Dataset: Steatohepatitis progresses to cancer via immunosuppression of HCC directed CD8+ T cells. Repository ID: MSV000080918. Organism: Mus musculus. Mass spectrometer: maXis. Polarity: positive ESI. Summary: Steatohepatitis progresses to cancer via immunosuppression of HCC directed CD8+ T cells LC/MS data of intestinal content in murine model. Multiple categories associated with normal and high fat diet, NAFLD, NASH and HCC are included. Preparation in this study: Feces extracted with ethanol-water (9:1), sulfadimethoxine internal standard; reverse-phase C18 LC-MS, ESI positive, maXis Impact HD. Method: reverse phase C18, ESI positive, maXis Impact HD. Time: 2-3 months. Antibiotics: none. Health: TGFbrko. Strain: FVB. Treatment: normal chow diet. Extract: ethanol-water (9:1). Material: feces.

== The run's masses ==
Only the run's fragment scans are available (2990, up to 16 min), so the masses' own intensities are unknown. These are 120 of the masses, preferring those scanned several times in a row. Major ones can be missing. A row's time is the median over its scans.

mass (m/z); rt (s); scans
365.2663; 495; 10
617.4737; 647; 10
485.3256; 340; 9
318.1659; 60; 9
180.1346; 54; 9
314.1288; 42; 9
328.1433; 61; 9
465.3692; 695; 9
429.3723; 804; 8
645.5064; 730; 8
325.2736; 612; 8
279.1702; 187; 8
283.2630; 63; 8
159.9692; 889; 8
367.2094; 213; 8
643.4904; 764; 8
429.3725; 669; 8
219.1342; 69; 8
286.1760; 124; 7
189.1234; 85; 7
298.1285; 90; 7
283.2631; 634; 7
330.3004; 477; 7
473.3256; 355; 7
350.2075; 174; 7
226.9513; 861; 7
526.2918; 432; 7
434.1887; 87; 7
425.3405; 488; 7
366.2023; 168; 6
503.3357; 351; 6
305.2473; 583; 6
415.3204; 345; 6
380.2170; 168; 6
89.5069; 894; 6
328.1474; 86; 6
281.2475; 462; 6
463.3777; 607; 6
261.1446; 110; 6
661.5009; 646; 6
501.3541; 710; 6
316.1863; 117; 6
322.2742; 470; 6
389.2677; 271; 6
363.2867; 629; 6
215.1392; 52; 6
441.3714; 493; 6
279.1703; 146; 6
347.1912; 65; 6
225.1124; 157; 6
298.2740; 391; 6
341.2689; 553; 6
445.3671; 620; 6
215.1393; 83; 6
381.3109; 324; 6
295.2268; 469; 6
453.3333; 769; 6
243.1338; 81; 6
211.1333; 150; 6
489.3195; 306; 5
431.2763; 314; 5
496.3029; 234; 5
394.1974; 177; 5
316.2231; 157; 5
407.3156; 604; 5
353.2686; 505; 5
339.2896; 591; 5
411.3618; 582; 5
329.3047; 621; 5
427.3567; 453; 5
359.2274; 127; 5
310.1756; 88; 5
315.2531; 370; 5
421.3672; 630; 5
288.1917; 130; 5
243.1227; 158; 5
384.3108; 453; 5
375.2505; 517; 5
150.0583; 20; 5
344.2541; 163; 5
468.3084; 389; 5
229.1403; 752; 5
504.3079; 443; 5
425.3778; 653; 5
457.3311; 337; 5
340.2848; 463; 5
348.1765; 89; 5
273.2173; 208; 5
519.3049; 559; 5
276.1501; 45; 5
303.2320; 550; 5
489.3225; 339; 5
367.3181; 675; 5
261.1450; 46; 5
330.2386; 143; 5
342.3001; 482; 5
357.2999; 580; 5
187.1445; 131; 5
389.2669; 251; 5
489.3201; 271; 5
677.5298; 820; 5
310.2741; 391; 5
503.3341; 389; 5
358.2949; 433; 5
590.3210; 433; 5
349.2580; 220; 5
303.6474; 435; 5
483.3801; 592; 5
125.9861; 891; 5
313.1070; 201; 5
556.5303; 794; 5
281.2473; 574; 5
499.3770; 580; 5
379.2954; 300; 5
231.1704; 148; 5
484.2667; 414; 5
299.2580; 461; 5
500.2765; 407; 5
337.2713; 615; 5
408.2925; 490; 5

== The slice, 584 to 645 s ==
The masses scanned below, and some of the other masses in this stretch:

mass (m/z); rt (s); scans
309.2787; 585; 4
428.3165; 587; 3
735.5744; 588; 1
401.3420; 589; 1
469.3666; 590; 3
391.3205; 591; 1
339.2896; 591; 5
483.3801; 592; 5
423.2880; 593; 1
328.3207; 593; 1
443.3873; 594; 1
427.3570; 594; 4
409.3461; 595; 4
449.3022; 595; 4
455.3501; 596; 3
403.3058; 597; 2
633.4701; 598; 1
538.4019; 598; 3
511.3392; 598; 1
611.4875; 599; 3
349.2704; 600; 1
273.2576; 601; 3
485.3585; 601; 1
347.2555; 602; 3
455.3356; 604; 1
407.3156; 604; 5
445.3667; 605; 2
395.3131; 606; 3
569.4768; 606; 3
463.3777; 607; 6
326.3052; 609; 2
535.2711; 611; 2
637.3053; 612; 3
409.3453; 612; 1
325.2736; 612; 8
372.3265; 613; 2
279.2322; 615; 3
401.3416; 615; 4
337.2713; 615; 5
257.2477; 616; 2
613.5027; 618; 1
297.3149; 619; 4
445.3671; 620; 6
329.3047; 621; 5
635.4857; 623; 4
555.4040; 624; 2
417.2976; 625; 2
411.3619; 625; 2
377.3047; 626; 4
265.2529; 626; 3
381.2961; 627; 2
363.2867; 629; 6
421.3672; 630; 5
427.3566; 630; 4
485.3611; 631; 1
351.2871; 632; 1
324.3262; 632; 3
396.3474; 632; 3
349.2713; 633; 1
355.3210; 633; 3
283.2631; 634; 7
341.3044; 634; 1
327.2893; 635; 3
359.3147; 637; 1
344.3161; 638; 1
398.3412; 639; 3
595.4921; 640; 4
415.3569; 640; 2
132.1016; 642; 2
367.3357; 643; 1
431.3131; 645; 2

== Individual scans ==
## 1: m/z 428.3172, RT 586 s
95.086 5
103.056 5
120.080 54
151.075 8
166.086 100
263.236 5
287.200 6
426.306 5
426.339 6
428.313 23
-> Ion C27H42NO3+, likely [M+H]+ of C27H41NO3; structure open. A better scan would help confirm this.
Fragment ions:
95.086 = C7H11+
151.075 = C9H11O2+
166.086 = C9H12NO2+
263.236 = C18H31O+
287.200 = C19H27O2+
428.313 = precursor

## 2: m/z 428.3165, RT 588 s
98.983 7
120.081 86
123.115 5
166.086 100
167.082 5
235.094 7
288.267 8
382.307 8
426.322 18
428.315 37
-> Ion C27H42NO3+, likely [M+H]+ of C27H41NO3; structure open. A better scan would help confirm this.
Fragment ions:
120.081 = C8H10N+
166.086 = C9H12NO2+
428.315 = precursor

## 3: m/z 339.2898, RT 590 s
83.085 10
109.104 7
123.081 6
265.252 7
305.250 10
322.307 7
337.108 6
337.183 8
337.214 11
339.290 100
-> Best ion formula, uncertain: C21H39O3+.

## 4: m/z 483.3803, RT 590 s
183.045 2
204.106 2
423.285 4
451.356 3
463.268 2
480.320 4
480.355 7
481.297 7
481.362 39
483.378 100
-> Best ion formula, uncertain: C30H52NaO3+. A better scan would help confirm this.

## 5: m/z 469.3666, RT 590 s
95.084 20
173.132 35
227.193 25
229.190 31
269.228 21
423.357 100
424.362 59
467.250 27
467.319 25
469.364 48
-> Best ion formula, uncertain: C31H49O3+.

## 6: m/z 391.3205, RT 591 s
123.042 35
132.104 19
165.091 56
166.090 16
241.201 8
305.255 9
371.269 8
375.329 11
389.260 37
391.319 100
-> No annotation.

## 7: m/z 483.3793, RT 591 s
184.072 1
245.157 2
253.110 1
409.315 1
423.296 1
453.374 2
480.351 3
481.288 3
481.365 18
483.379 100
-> Best ion formula, uncertain: C30H52NaO3+. A better scan would help confirm this.

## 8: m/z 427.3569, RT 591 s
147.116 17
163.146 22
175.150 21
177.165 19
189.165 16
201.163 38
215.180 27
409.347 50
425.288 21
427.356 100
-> Ranked ion formulas (unconfirmed): C29H47O2+, score 0.91. Under C29H47O2+: fragment formulas: 409.347 C29H45O+, 215.180 C16H23+, 201.163 C15H21+, 147.116 C11H15+. Mass differences fit H2O to 409.347.

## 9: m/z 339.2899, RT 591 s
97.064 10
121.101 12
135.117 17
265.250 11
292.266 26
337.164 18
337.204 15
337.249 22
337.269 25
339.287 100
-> Ion formula C21H39O3+; adduct and structure open. A better scan would help confirm this.

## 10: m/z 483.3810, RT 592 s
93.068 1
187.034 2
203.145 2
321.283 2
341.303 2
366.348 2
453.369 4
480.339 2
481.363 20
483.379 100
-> Best ion formula, uncertain: C30H52NaO3+. A better scan would help confirm this.

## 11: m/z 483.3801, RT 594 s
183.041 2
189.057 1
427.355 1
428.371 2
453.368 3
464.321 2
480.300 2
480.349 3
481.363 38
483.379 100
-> Ion formula C30H52NaO3+; adduct and structure open. A better scan would help confirm this.

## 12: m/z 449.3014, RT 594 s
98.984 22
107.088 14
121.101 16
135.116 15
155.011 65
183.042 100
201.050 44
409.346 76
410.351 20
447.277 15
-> A weak lead: LPA O-20:2, C23H45O6P, [M+H]+. A better scan would help confirm this.
Fragment ions:
98.984 = H4O4P+
121.101 = C9H13+
135.116 = C10H15+
155.011 = C3H8O5P+
183.042 = C5H12O5P+

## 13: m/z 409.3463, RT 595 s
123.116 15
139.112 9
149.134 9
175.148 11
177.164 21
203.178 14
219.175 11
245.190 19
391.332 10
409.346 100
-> Ion formula C29H45O+; adduct and structure open.

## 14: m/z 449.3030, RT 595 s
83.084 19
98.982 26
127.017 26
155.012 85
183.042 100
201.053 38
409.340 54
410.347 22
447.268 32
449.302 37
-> Best ion formula, uncertain: C23H46O6P+.

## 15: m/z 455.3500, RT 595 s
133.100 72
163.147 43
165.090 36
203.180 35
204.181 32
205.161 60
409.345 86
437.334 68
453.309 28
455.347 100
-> Mass differences fit CH2O2 to 409.345. Fragments with one fitting formula: 133.100 C10H13+.

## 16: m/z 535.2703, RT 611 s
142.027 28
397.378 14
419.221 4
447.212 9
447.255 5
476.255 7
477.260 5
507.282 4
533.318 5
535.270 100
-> No annotation.

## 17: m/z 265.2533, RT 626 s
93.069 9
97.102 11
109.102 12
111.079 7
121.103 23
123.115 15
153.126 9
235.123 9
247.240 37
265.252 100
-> Ion formula C18H33O+; adduct and structure open.

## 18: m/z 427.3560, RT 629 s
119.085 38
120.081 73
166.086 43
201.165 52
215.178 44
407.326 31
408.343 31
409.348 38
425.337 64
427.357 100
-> Fragments with one fitting formula: 120.081 C8H10N+, 119.085 C9H11+. Often a marker: 120.081 (phenylalanine immonium); isomers are possible.

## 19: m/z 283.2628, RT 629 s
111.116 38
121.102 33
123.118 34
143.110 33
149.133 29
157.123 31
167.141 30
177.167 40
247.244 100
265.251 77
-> Ion formula C18H35O2+; adduct and structure open.

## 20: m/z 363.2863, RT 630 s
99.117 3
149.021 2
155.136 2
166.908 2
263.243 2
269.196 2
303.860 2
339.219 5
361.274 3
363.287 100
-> Ion formula C21H40NaO3+; adduct and structure open. This ion alone may not settle the call.

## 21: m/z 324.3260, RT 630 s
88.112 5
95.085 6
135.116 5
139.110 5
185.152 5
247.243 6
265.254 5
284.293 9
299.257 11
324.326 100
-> Best ion formula, uncertain: C21H42NO+. A better scan would help confirm this.

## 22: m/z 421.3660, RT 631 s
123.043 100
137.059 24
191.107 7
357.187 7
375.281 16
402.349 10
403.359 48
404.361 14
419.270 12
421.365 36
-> Best ion formula, uncertain: C27H49O3+.
Fragment ions:
123.043 = C7H7O2+
191.107 = C12H15O2+
403.359 = C27H47O2+ loss of H2O
421.365 = precursor

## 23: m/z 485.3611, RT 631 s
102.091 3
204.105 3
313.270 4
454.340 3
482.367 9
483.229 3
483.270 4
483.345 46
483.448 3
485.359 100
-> Best ion formula, uncertain: C29H50NaO4+. This ion alone may not settle the call.

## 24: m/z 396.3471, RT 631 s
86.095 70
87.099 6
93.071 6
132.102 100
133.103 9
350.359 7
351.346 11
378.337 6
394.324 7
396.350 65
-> Fragments with one fitting formula: 132.102 C6H14NO2+, 93.071 C7H9+.

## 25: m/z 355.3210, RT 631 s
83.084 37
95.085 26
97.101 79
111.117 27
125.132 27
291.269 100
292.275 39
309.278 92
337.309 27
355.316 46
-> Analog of FA 18:1 ethyl ester; mass difference +44.0262, +C2H4O. Likely C22H42O3, observed as [M+H]+. The scaffold is a hypothesis.
Fragment ions:
95.085 = C7H11+
97.101 = C7H13+
111.117 = C8H15+
125.132 = C9H17+
291.269 = C20H35O+
309.278 = C20H37O2+ loss of C2H6O

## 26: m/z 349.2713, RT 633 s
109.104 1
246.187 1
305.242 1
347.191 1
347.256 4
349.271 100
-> Ion formula C20H38NaO3+; adduct and structure open. This ion alone may not settle the call.

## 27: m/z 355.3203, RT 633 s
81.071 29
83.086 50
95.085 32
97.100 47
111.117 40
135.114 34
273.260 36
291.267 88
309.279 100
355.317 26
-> A weak lead: FA 20:1;O ethyl ester, C22H42O3, [M+H]+.
Fragment ions:
83.086 = C6H11+
97.100 = C7H13+
111.117 = C8H15+
291.267 = C20H35O+
309.279 = C20H37O2+ loss of C2H6O
355.317 = precursor

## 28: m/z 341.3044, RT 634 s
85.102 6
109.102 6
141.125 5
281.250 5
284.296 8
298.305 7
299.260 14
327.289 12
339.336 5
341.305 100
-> Best ion formula, uncertain: C21H41O3+.

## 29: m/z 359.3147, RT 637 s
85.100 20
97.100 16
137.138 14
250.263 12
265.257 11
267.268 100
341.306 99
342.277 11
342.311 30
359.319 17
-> Ion C21H43O4+, likely [M+H]+ of C21H42O4; structure open. Likely class: Glycerolipids.
Fragment ions:
97.100 = C7H13+
267.268 = C18H35O+ loss of C3H8O3
341.306 = C21H41O3+ loss of H2O
359.319 = precursor

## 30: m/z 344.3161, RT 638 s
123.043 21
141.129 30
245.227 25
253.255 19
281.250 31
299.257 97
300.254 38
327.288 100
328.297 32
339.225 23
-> Ion formula C20H42NO3+; adduct and structure open.

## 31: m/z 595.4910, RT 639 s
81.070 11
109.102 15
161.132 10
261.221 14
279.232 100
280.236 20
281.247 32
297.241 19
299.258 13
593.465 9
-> Ion C36H67O6+, likely [M+H]+ of C36H66O6; structure open.
Ranked candidates for C36H66O6 [M+H]+:
CCCCCCC(O)CC1OC1CCCCCCCC(=O)OC(CC=CCCCCCCCC(=O)O)CCCCCC 0.07
something else 0.93
Fragment ions:
81.070 = C6H9+
109.102 = C8H13+
161.132 = C12H17+
261.221 = C18H29O+
279.232 = C18H31O2+
281.247 = C18H33O2+
297.241 = C18H33O3+
299.258 = C18H35O3+

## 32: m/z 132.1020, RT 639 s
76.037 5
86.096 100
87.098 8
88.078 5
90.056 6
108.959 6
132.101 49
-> Ion C6H14NO2+, likely [M+H]+ of C6H13NO2; structure open. Likely class: Carboxylic acids and derivatives. A better scan would help confirm this.
Fragment ions:
86.096 = C5H12N+ loss of CH2O2
132.101 = precursor

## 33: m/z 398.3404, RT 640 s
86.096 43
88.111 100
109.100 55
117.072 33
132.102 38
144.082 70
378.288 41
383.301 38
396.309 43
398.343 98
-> Ion formula C27H44NO+; adduct and structure open. A better scan would help confirm this.

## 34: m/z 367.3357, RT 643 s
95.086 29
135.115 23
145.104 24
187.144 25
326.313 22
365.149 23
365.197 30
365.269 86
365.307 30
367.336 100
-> Best ion formula, uncertain: C27H43+. A better scan would help confirm this. Some main peaks are unassigned, so the spectrum may be mixed.

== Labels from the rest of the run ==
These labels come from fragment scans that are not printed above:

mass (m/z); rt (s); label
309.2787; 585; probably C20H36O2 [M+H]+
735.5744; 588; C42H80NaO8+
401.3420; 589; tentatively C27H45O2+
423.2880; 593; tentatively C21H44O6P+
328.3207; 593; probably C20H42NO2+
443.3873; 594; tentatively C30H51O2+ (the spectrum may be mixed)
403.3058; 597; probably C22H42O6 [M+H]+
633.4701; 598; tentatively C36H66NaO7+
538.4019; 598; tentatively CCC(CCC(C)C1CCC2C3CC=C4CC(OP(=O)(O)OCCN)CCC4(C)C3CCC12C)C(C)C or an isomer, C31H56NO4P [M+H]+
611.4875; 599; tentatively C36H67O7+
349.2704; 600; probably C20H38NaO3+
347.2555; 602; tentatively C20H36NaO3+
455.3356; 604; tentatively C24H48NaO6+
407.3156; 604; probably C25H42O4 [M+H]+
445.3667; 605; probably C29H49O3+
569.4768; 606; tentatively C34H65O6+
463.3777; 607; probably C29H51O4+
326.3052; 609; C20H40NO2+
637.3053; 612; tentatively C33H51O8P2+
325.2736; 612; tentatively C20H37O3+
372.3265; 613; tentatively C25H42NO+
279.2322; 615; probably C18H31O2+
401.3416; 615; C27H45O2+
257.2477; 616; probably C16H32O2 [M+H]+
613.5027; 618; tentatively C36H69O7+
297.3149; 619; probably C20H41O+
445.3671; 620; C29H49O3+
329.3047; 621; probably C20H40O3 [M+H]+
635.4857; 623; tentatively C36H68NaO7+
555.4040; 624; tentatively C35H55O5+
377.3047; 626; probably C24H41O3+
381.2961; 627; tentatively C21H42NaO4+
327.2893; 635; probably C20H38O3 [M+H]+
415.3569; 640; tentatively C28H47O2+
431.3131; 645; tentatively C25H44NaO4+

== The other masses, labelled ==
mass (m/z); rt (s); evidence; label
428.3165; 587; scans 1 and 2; probably C27H41NO3 [M+H]+
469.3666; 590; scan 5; tentatively C31H49O3+
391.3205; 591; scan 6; unknown
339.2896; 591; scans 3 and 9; tentatively C21H39O3+
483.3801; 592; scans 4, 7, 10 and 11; tentatively C30H52NaO3+
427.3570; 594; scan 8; unknown
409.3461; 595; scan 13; probably C29H45O+
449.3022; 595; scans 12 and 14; tentatively LPA O-20:2, C23H45O6P [M+H]+
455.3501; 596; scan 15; unknown
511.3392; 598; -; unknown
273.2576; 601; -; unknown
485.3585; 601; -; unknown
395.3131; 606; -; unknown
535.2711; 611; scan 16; unknown
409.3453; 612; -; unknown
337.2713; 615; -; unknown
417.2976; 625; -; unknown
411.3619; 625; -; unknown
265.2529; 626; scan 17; probably C18H33O+
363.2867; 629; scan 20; probably C21H40NaO3+
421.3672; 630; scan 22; tentatively C27H49O3+
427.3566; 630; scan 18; unknown
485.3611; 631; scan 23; tentatively C29H50NaO4+
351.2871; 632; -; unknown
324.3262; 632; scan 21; tentatively C21H42NO+
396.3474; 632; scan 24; unknown
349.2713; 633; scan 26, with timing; probably [M+Na]+ of the molecule that gives 327.2893 (C20H38O3)
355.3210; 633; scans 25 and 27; tentatively FA 20:1;O ethyl ester, C22H42O3 [M+H]+
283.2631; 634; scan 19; probably C18H35O2+
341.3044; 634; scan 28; tentatively C21H41O3+
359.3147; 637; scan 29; probably C21H42O4 [M+H]+
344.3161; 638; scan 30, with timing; probably [M+NH4]+ of the molecule that gives 327.2893 (C20H38O3)
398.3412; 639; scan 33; probably C27H44NO+
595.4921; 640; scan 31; probably C36H66O6 [M+H]+
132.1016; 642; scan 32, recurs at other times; probably C6H13NO2 [M+H]+ (perhaps background, or a peak's tail)
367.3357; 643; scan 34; tentatively C27H43+ (the spectrum may be mixed)

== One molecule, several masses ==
- At 635 s, 3 masses probably come from one molecule, C20H38O3: 327.2893 [M+H]+, 349.2713 [M+Na]+ and 344.3161 [M+NH4]+.